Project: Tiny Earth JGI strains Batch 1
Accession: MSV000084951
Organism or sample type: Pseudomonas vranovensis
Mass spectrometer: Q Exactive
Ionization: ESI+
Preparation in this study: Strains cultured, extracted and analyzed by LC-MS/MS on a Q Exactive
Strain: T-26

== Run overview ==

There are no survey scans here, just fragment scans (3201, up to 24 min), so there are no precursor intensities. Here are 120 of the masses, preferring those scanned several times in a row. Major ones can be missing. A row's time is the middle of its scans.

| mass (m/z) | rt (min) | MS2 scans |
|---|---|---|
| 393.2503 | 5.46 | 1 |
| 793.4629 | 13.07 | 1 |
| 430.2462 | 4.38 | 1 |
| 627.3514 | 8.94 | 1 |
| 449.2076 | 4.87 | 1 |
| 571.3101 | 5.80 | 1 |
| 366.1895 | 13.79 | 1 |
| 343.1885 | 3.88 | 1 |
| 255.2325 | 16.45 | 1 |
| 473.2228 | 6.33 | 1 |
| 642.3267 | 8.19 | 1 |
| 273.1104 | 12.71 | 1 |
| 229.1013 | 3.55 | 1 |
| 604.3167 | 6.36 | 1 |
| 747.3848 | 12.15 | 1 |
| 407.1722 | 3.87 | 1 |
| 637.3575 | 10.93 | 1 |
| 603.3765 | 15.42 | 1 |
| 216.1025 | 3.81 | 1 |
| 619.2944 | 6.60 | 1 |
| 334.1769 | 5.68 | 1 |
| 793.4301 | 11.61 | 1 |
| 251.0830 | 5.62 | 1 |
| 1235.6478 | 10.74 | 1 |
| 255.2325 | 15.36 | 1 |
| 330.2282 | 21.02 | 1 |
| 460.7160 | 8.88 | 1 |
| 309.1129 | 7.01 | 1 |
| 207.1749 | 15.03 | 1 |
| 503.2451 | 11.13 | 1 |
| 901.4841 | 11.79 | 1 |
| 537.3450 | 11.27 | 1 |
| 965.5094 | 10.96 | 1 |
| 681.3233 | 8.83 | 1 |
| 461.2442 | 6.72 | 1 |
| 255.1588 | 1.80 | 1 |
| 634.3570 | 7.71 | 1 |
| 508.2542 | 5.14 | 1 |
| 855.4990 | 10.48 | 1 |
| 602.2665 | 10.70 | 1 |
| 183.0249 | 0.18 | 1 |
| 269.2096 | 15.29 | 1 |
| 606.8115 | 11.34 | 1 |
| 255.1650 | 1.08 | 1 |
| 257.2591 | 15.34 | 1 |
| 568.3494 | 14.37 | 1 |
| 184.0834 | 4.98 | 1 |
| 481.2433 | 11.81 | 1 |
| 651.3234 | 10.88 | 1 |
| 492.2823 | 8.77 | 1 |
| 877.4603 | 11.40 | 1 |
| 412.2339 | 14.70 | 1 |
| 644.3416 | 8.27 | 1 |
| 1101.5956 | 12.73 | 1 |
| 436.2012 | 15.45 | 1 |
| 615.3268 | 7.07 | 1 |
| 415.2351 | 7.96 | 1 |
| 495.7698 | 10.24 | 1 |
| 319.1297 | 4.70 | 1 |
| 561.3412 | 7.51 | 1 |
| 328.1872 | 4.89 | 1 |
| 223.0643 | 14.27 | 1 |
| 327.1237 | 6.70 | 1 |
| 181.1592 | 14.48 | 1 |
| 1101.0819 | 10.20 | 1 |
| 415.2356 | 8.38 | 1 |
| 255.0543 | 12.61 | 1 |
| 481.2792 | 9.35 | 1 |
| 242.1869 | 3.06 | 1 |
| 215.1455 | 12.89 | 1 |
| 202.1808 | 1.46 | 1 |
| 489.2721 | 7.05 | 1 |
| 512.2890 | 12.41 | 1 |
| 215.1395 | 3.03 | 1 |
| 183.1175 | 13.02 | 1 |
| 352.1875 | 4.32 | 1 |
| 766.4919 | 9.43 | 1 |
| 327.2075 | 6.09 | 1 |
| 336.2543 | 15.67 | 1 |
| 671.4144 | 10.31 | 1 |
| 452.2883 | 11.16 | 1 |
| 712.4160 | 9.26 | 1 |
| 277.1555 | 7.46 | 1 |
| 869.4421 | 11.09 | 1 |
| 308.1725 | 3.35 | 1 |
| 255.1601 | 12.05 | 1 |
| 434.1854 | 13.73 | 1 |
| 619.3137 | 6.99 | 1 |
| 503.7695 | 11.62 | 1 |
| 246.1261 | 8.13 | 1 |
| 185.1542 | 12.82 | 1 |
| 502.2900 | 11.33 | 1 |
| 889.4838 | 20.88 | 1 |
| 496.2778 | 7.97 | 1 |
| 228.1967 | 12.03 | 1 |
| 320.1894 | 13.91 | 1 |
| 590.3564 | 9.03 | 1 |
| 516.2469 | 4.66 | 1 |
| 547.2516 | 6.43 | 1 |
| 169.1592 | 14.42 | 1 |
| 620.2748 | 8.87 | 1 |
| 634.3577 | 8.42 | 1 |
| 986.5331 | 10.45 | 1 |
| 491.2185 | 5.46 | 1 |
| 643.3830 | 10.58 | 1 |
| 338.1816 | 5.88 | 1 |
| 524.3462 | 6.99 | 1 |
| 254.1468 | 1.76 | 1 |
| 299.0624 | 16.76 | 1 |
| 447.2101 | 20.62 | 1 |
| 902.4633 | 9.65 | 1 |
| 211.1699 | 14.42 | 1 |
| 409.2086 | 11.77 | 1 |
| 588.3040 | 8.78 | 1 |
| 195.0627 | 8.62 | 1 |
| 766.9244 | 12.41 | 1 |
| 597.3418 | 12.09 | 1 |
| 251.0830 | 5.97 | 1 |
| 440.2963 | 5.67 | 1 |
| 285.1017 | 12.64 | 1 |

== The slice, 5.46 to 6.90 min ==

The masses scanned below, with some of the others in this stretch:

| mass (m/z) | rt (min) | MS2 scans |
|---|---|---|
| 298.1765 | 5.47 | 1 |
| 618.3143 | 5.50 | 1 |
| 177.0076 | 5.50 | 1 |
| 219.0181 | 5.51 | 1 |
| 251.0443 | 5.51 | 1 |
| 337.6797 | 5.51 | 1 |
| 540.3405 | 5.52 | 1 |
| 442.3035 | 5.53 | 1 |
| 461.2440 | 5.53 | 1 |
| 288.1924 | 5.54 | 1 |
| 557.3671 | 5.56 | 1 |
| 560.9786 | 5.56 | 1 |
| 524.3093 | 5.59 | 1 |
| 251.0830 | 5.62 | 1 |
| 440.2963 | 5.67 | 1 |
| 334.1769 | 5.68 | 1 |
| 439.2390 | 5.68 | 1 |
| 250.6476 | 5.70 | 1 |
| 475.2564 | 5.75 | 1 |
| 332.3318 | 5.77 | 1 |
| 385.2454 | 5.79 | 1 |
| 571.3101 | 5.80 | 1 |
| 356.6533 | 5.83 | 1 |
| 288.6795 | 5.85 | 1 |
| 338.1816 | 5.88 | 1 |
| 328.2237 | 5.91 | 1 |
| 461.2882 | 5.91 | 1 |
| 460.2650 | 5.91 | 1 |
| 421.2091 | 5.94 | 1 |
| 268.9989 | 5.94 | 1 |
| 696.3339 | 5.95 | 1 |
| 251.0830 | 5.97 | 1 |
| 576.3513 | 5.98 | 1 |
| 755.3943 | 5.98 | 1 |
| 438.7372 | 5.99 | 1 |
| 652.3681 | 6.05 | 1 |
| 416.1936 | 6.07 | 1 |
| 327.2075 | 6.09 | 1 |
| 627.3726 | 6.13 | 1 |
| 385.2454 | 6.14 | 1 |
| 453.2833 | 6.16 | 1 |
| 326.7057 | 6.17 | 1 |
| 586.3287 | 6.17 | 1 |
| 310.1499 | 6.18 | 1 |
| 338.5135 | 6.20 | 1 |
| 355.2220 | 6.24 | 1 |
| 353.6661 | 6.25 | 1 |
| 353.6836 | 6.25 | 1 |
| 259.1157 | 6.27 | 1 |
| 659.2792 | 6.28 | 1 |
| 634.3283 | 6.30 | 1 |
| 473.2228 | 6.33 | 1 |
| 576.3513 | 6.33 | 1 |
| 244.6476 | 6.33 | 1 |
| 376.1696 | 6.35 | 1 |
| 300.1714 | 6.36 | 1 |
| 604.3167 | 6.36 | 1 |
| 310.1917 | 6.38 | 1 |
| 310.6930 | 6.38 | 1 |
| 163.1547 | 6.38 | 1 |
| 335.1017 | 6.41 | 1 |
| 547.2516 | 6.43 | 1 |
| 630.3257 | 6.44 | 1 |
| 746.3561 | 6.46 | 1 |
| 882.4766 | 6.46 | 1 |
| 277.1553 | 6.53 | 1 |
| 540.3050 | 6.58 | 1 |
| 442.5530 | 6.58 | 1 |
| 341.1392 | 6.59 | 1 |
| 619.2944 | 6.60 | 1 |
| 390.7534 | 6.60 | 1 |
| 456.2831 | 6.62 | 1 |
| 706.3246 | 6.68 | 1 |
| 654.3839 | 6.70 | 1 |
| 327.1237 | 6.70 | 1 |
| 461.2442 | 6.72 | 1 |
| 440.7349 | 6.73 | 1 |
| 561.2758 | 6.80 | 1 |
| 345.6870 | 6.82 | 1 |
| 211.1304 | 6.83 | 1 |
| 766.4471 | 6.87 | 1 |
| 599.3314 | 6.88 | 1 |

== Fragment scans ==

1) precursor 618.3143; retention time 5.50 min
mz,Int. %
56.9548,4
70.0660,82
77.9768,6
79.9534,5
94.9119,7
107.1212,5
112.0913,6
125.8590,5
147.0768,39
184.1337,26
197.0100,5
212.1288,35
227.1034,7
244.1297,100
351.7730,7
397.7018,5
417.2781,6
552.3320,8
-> Tentative composition C30H44N5O9+. Another ion of the same compound would help confirm this. Confidence 0.70.
Annotated peaks:
- 70.0660 = C4H8N+
- 147.0768 = C5H11N2O3+
- 184.1337 = C10H18NO2+
- 212.1288 = C11H18NO3+
- 227.1034 = C10H15N2O4+
- 244.1297 = C10H18N3O4+

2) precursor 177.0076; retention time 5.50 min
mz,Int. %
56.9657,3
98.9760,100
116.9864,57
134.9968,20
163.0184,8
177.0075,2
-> Reads as calcium adduct ion (CaC4H9O5+). Confidence 0.91.

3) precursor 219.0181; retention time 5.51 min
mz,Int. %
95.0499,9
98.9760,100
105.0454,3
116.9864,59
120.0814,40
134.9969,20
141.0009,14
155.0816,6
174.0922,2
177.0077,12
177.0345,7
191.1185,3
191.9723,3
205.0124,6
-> Losses from the precursor: C2H2O to 177.0077.

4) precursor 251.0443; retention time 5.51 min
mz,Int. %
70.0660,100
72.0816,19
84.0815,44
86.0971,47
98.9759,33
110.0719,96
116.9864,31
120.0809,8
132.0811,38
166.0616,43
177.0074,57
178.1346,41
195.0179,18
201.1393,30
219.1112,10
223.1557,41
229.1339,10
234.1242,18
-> Low-mass fragments fit 110.0719 C5H8N3+, 86.0971 C5H12N+, 84.0815 C5H10N+. Possible markers: 110.0719 (histidine immonium), 86.0971 (leucine or isoleucine immonium), 84.0815 (lysine or pipecolate immonium).

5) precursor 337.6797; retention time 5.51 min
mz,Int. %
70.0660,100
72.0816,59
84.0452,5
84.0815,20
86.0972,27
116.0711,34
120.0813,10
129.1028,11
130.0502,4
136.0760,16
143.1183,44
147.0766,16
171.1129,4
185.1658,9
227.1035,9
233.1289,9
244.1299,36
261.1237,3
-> Low-mass fragments fit 136.0760 C8H10NO+, 129.1028 C6H13N2O+, 120.0813 C8H10N+, 116.0711 C5H10NO2+, 86.0972 C5H12N+, 84.0815 C5H10N+. Possible markers: 136.0760 (tyrosine immonium), 86.0972 (leucine or isoleucine immonium), 84.0815 (lysine or pipecolate immonium).

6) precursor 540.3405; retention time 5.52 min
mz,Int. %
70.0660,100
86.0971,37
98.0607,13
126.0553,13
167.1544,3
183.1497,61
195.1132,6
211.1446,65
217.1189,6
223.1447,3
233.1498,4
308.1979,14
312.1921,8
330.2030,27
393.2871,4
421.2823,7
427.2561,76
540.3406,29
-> [M+H]+ of C26H45N5O7; a weak lead is CCC(C)C(N)C(=O)N1CCCC1C(=O)N1CCCC1C(=O)NC(CC(C)C)C(=O)NC(C(=O)O)C(C)O or something close to it. Confidence 0.52.
Ranked candidates for C26H45N5O7 [M+H]+:
- 0.28 CCC(C)C(N)C(=O)N1CCCC1C(=O)N1CCCC1C(=O)NC(CC(C)C)C(=O)NC(C(=O)O)C(C)O
- 0.03 CCC(C)C(N)C(=O)N1CCCC1C(=O)N1CCCC1C(=O)NC(C(=O)NC(C(=O)O)C(C)O)C(C)CC (in silico)
- 0.03 CC(C)CC(N)C(=O)N1CCCC1C(=O)N1CCCC1C(=O)NC(CC(C)C)C(=O)NC(C(=O)O)C(C)O (in silico)
- 0.66 other
Annotated peaks:
- 70.0660 = C4H8N+
- 86.0971 = C5H12N+
- 98.0607 = C5H8NO+
- 126.0553 = C6H8NO2+
- 183.1497 = C10H19N2O+
- 195.1132 = C10H15N2O2+
- 211.1446 = C11H19N2O2+
- 217.1189 = C9H17N2O4+
- 308.1979 = C16H26N3O3+
- 312.1921 = C15H26N3O4+
- 330.2030 = C15H28N3O5+
- 421.2823 = C22H37N4O4+
- 427.2561 = C20H35N4O6+
- 540.3406 = precursor

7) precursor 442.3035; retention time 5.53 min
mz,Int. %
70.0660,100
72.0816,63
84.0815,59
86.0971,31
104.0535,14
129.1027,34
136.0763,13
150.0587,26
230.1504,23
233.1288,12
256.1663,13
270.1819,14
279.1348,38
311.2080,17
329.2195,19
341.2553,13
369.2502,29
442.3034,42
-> Tentative composition C21H40N5O5+. Another ion of the same compound would help confirm this. Confidence 0.50.
Annotated peaks:
- 70.0660 = C4H8N+
- 72.0816 = C4H10N+
- 84.0815 = C5H10N+
- 86.0971 = C5H12N+
- 129.1027 = C6H13N2O+
- 136.0763 = C8H10NO+
- 230.1504 = C10H20N3O3+
- 233.1288 = C13H17N2O2+
- 256.1663 = C12H22N3O3+
- 270.1819 = C13H24N3O3+
- 311.2080 = C15H27N4O3+
- 329.2195 = C15H29N4O4+
- 341.2553 = C17H33N4O3+
- 369.2502 = C18H33N4O4+ loss of C3H7NO
- 442.3034 = precursor

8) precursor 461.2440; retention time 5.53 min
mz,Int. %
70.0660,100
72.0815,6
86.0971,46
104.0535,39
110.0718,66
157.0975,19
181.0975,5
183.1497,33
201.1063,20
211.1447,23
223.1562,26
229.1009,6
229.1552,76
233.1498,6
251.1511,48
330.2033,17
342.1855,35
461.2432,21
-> Tentative composition C20H37N4O6S+. This spectrum alone may not be enough to confirm it. Confidence 0.73.
Ranked candidates for C20H36N4O6S [M+H]+:
- 0.07 CCC(C)C(NC(=O)C1CCCN1C(=O)C(CCSC)NC(=O)C(N)C(C)O)C(=O)O (in silico)
- 0.03 CSCCC(NC(=O)C(N)C(C)O)C(=O)N1CCCC1C(=O)NC(CC(C)C)C(=O)O (in silico)
- 0.90 other
Annotated peaks:
- 70.0660 = C4H8N+
- 72.0815 = C4H10N+
- 86.0971 = C5H12N+
- 104.0535 = C4H10NS+
- 110.0718 = C5H8N3+
- 157.0975 = C7H13N2O2+
- 181.0975 = C9H13N2O2+
- 183.1497 = C10H19N2O+
- 201.1063 = C9H17N2OS+
- 211.1447 = C11H19N2O2+
- 223.1562 = C11H19N4O+
- 229.1009 = C10H17N2O2S+
- 229.1552 = C11H21N2O3+
- 233.1498 = C10H21N2O4+
- 251.1511 = C12H19N4O2+
- 330.2033 = C15H28N3O5+
- 342.1855 = C16H28N3O3S+
- 461.2432 = precursor

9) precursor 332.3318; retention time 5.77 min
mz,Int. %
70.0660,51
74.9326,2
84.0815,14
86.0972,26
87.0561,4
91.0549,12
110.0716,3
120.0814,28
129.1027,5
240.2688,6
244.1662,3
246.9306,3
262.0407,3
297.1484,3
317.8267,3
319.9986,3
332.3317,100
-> Tentative composition C23H42N+. Confidence 0.87.
Annotated peaks:
- 70.0660 = C4H8N+
- 84.0815 = C5H10N+
- 86.0972 = C5H12N+
- 91.0549 = C7H7+
- 120.0814 = C8H10N+
- 240.2688 = C16H34N+ loss of C7H8
- 332.3317 = precursor

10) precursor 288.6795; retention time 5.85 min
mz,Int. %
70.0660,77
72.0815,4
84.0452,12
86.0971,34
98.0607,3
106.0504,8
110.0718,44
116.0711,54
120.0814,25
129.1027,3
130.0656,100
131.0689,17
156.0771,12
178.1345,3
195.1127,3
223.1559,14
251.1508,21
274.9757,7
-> Low-mass fragments fit 86.0971 C5H12N+. Possible markers: 86.0971 (leucine or isoleucine immonium).

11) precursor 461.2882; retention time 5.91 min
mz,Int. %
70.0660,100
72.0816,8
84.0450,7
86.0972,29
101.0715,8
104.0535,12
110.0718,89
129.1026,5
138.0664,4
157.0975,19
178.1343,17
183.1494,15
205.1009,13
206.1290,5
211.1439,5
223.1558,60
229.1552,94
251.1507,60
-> Low-mass fragments fit 157.0975 C7H13N2O2+, 110.0718 C5H8N3+, 101.0715 C4H9N2O+, 86.0972 C5H12N+, 84.0450 C4H6NO+. Possible markers: 110.0718 (histidine immonium), 86.0972 (leucine or isoleucine immonium).

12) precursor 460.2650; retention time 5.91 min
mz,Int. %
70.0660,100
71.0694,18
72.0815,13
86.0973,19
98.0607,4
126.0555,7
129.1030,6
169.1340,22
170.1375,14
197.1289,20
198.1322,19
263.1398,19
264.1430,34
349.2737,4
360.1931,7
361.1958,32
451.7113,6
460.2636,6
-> C24H35N4O5+; most likely C24H34N4O5 as [M+H]+. No structure assigned. Confidence 0.83. Class: Polypeptides. What was isolated is the M+1 isotope of that ion.

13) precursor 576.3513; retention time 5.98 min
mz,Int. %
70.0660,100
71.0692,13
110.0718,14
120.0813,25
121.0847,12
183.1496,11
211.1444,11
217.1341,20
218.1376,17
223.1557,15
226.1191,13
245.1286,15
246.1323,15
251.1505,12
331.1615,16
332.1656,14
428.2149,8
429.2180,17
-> C28H46N7O6+; most likely C28H45N7O6 as [M+H]+. No structure assigned. This scan alone may not settle the call. Confidence 0.90.
Annotated peaks:
- 70.0660 = C4H8N+
- 110.0718 = C5H8N3+
- 120.0813 = C8H10N+
- 183.1496 = C10H19N2O+
- 211.1444 = C11H19N2O2+
- 217.1341 = C13H17N2O+
- 226.1191 = C10H16N3O3+
- 245.1286 = C14H17N2O2+
- 246.1323 = C7H16N7O3+
- 429.2180 = C25H27N5O2+•

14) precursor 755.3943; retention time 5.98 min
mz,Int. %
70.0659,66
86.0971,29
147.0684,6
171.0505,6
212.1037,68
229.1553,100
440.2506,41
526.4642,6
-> C33H55N8O12+; most likely C33H54N8O12 as [M+H]+. No structure assigned. Confidence 0.85.
Annotated peaks:
- 70.0659 = C4H8N+
- 86.0971 = C5H12N+
- 171.0505 = C4H11O7+
- 212.1037 = C9H14N3O3+
- 229.1553 = C11H21N2O3+
- 440.2506 = C19H38NO10+

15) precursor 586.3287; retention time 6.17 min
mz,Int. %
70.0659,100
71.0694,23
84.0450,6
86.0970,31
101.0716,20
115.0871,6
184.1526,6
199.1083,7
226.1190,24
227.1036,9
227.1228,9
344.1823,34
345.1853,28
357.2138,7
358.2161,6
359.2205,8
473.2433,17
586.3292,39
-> C26H45N6O9+; most likely C26H44N6O9 as [M+H]+. No structure assigned. What was isolated is the M+1 isotope of that ion. Confidence 0.93.

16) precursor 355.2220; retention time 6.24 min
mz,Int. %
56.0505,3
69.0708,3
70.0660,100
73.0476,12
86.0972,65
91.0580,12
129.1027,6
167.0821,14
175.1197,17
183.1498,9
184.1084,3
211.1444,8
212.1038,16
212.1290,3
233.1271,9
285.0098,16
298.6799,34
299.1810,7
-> Low-mass fragments fit 167.0821 C8H11N2O2+, 129.1027 C6H13N2O+, 86.0972 C5H12N+. Possible markers: 86.0972 (leucine or isoleucine immonium).

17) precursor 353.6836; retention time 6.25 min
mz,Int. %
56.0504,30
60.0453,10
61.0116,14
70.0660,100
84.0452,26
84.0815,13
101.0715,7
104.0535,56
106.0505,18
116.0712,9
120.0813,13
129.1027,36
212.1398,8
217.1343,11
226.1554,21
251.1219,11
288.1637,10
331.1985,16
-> Low-mass fragments fit 129.1027 C6H13N2O+, 120.0813 C8H10N+, 116.0712 C5H10NO2+, 106.0505 C3H8NO3+, 101.0715 C4H9N2O+, 84.0815 C5H10N+, 84.0452 C4H6NO+. Possible markers: 84.0452 (glutamate or glutamine fragment).

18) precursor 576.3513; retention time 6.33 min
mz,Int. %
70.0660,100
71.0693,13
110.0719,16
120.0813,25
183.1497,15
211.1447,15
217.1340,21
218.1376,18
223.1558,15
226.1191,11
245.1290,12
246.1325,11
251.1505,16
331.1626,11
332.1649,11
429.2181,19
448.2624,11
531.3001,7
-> C28H46N7O6+; most likely C28H45N7O6 as [M+H]+. No structure assigned. This scan alone may not settle the call. Confidence 0.83.
Annotated peaks:
- 70.0660 = C4H8N+
- 110.0719 = C5H8N3+
- 120.0813 = C8H10N+
- 183.1497 = C10H19N2O+
- 211.1447 = C11H19N2O2+
- 217.1340 = C13H17N2O+
- 226.1191 = C10H16N3O3+
- 245.1290 = C14H17N2O2+
- 246.1325 = C7H16N7O3+
- 331.1626 = C13H23N4O6+
- 429.2181 = C25H27N5O2+•

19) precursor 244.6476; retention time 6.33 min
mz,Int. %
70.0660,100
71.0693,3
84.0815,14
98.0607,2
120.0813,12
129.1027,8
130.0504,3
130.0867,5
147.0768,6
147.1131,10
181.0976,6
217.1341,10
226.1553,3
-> Unassigned.

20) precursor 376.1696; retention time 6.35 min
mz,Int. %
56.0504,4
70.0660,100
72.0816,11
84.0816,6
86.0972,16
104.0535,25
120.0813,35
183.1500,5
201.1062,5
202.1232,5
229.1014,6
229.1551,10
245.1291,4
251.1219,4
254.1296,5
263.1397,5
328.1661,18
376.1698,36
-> C19H26N3O3S+; most likely C19H25N3O3S as [M+H]+. No structure assigned. Confidence 0.77. Class: Carboxylic acids and derivatives.
Ranked candidates for C19H25N3O3S [M+H]+:
- 0.08 CSCCC1NC(=O)C2CCCN2C(=O)C(Cc2ccccc2)NC1=O (in silico)
- 0.03 CSCCC1NC(=O)C(Cc2ccccc2)NC(=O)C2CCCN2C1=O (in silico)
- 0.89 other
Annotated peaks:
- 56.0504 = C3H6N+
- 70.0660 = C4H8N+
- 72.0816 = C4H10N+
- 84.0816 = C5H10N+
- 86.0972 = C5H12N+
- 104.0535 = C4H10NS+
- 120.0813 = C8H10N+
- 183.1500 = C10H19N2O+
- 201.1062 = C9H17N2OS+
- 202.1232 = C13H16NO+
- 229.1551 = C11H21N2O3+
- 245.1291 = C14H17N2O2+
- 251.1219 = C13H19N2OS+
- 254.1296 = C15H16N3O+
- 263.1397 = C14H19N2O3+
- 328.1661 = C18H22N3O3+ loss of CH4S
- 376.1698 = precursor

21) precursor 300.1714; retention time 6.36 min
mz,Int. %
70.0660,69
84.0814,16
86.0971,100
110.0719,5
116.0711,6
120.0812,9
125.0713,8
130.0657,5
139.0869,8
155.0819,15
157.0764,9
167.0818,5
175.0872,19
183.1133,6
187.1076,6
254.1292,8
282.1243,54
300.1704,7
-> Tentative composition C17H22N3O2+. Confidence 0.65.
Annotated peaks:
- 70.0660 = C4H8N+
- 84.0814 = C5H10N+
- 86.0971 = C5H12N+
- 110.0719 = C5H8N3+
- 116.0711 = C5H10NO2+
- 120.0812 = C8H10N+
- 125.0713 = C6H9N2O+
- 130.0657 = C9H8N+
- 139.0869 = C7H11N2O+
- 155.0819 = C7H11N2O2+
- 157.0764 = C10H9N2+
- 167.0818 = C8H11N2O2+
- 175.0872 = C10H11N2O+
- 183.1133 = C9H15N2O2+
- 254.1292 = C15H16N3O+ loss of C2H6O
- 300.1704 = precursor

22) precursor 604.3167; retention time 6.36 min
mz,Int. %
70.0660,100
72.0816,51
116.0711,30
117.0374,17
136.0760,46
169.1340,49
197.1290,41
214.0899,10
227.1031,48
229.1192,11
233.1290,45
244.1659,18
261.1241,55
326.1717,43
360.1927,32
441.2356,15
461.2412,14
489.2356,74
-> Low-mass fragments fit 169.1340 C9H17N2O+, 136.0760 C8H10NO+, 116.0711 C5H10NO2+. Possible markers: 136.0760 (tyrosine immonium).

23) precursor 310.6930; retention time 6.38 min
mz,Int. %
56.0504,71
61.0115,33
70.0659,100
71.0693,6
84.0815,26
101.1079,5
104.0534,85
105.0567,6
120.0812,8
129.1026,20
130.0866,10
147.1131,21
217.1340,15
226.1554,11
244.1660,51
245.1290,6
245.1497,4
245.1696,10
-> Low-mass fragments fit 101.1079 C5H13N2+, 84.0815 C5H10N+. Possible markers: 84.0815 (lysine or pipecolate immonium).

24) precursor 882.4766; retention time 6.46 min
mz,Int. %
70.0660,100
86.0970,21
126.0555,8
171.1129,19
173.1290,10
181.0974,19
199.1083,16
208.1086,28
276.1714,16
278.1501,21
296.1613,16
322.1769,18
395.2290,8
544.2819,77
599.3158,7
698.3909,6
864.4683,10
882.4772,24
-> Losses from the precursor: H2O to 864.4683. Low-mass fragments fit 173.1290 C8H17N2O2+, 171.1129 C8H15N2O2+, 126.0555 C6H8NO2+, 86.0970 C5H12N+. Possible markers: 86.0970 (leucine or isoleucine immonium).

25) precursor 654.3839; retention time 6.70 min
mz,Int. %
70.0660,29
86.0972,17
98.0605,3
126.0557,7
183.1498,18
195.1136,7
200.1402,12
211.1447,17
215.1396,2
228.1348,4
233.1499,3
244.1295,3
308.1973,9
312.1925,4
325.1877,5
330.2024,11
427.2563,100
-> [M+H]+ of C30H51N7O9; a weak lead is CCC(C)C(NC(=O)C(N)CC(N)=O)C(=O)N1CCCC1C(=O)N1CCCC1C(=O)NC(CC(C)C)C(=O)NC(C(=O)O)C(C)O or something close to it. Confidence 0.52.
Annotated peaks:
- 70.0660 = C4H8N+
- 86.0972 = C5H12N+
- 126.0557 = C6H8NO2+
- 183.1498 = C10H19N2O+
- 195.1136 = C10H15N2O2+
- 200.1402 = C9H18N3O2+
- 211.1447 = C11H19N2O2+
- 228.1348 = C10H18N3O3+
- 308.1973 = C16H26N3O3+
- 312.1925 = C15H26N3O4+
- 330.2024 = C13H26N6O4+•
- 427.2563 = C20H35N4O6+

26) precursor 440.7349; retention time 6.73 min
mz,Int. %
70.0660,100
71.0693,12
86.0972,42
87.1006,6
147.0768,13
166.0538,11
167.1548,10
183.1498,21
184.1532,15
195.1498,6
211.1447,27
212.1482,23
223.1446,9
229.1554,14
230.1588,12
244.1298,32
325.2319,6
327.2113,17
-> Low-mass fragments fit 167.1548 C10H19N2+, 147.0768 C5H11N2O3+, 86.0972 C5H12N+. Possible markers: 86.0972 (leucine or isoleucine immonium).

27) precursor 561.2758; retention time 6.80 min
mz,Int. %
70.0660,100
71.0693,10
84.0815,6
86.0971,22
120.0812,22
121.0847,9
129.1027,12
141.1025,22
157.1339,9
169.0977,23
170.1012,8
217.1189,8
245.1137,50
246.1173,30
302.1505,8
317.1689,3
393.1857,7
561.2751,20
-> Low-mass fragments fit 169.0977 C8H13N2O2+, 157.1339 C8H17N2O+, 141.1025 C7H13N2O+, 129.1027 C6H13N2O+, 120.0812 C8H10N+, 86.0971 C5H12N+, 84.0815 C5H10N+. Possible markers: 120.0812 (phenylalanine immonium), 86.0971 (leucine or isoleucine immonium).

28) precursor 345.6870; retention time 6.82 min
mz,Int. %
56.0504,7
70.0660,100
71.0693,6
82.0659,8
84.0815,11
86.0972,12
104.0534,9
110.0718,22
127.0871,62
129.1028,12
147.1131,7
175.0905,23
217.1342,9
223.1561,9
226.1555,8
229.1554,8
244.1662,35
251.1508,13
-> Low-mass fragments fit 129.1028 C6H13N2O+, 127.0871 C6H11N2O+, 110.0718 C5H8N3+, 86.0972 C5H12N+, 84.0815 C5H10N+, 82.0659 C5H8N+. Possible markers: 110.0718 (histidine immonium).

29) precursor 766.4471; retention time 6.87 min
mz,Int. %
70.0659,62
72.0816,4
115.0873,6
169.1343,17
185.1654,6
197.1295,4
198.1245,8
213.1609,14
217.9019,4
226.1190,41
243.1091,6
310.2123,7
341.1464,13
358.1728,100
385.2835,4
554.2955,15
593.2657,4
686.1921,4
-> Low-mass fragments fit 169.1343 C9H17N2O+, 115.0873 C5H11N2O+.

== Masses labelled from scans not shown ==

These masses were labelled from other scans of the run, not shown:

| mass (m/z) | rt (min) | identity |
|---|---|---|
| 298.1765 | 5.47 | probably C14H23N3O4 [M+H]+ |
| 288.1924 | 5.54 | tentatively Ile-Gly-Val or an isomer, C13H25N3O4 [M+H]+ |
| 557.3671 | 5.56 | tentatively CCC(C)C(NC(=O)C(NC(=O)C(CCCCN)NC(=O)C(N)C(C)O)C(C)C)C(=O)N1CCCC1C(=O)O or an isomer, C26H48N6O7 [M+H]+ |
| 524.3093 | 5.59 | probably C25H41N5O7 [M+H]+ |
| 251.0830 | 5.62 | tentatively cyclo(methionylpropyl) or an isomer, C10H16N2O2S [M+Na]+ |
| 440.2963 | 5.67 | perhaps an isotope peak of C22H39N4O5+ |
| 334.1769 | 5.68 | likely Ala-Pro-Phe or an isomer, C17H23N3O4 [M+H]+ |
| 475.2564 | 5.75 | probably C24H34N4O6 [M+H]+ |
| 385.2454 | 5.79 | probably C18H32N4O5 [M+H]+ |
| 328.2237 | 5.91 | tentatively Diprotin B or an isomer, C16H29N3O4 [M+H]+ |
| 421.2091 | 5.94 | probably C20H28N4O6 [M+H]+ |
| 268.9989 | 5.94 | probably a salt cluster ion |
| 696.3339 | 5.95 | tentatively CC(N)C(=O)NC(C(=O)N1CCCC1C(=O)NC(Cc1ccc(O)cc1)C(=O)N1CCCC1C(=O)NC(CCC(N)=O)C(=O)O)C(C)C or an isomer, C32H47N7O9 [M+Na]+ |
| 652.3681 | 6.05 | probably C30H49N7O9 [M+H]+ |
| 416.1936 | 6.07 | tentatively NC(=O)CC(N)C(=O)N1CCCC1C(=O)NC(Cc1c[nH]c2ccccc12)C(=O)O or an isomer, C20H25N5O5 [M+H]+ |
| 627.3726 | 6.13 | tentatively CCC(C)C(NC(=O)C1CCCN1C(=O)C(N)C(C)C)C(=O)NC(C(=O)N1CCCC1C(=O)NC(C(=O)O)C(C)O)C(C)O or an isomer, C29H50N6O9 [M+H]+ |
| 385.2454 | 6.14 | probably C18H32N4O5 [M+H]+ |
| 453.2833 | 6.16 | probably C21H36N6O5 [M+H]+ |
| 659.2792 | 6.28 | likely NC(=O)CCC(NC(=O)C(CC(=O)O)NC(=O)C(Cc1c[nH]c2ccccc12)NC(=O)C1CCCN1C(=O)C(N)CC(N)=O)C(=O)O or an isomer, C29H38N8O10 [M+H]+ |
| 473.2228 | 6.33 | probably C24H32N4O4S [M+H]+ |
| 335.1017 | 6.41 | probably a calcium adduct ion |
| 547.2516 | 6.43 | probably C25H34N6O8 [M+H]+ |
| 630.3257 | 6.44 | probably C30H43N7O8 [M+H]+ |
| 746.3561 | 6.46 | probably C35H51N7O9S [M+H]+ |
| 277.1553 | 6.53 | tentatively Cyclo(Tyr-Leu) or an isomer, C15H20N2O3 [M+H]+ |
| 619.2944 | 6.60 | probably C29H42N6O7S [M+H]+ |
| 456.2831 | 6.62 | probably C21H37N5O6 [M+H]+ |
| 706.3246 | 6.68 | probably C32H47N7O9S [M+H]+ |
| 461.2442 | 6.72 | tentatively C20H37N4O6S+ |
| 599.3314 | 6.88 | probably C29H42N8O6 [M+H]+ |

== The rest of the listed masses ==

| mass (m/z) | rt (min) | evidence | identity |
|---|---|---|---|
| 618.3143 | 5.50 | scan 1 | tentatively C30H44N5O9+ |
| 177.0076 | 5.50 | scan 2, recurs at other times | probably a calcium adduct ion (perhaps background, or a peak's tail) |
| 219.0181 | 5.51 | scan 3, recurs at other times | unknown (perhaps background, or a peak's tail) |
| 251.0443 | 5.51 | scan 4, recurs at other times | unknown (perhaps background, or a peak's tail) |
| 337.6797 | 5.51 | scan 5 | unknown |
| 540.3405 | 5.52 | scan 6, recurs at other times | tentatively CCC(C)C(N)C(=O)N1CCCC1C(=O)N1CCCC1C(=O)NC(CC(C)C)C(=O)NC(C(=O)O)C(C)O or an isomer, C26H45N5O7 [M+H]+ (perhaps background, or a peak's tail) |
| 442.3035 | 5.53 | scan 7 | tentatively C21H40N5O5+ |
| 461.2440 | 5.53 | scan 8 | tentatively C20H37N4O6S+ |
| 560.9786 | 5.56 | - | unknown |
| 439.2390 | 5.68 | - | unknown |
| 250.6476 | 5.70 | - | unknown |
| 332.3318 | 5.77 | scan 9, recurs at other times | tentatively C23H42N+ (perhaps background, or a peak's tail) |
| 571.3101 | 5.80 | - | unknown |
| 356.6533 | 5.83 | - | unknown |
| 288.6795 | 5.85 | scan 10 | unknown |
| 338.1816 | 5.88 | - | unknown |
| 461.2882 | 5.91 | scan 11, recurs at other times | unknown (perhaps background, or a peak's tail) |
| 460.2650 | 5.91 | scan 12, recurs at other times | perhaps an isotope peak of C24H35N4O5+ (perhaps background, or a peak's tail) |
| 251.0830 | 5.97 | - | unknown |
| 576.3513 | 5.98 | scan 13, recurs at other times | probably C28H45N7O6 [M+H]+ (perhaps background, or a peak's tail) |
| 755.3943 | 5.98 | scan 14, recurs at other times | probably C33H54N8O12 [M+H]+ (perhaps background, or a peak's tail) |
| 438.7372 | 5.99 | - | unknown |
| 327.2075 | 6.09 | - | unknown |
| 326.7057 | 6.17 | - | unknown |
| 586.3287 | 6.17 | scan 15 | perhaps an isotope peak of C26H45N6O9+ |
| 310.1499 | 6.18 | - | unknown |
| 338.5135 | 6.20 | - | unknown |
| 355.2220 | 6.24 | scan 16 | unknown |
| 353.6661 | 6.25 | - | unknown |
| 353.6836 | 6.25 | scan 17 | unknown |
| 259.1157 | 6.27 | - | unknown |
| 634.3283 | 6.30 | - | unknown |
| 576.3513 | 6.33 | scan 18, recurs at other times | probably C28H45N7O6 [M+H]+ (perhaps background, or a peak's tail) |
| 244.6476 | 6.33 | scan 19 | unknown |
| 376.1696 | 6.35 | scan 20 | probably C19H25N3O3S [M+H]+ |
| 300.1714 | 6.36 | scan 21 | tentatively C17H22N3O2+ |
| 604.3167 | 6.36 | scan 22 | unknown |
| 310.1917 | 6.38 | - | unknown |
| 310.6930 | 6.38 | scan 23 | unknown |
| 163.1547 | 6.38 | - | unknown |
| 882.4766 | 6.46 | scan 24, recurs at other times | unknown (perhaps background, or a peak's tail) |
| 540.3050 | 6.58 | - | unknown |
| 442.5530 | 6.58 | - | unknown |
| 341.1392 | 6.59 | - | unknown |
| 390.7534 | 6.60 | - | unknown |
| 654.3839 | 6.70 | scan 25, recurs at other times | tentatively CCC(C)C(NC(=O)C(N)CC(N)=O)C(=O)N1CCCC1C(=O)N1CCCC1C(=O)NC(CC(C)C)C(=O)NC(C(=O)O)C(C)O or an isomer, C30H51N7O9 [M+H]+ (perhaps background, or a peak's tail) |
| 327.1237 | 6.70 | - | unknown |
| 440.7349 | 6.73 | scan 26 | unknown |
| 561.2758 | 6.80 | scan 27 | unknown |
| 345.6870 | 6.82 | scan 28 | unknown |
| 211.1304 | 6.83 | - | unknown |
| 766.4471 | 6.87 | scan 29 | unknown |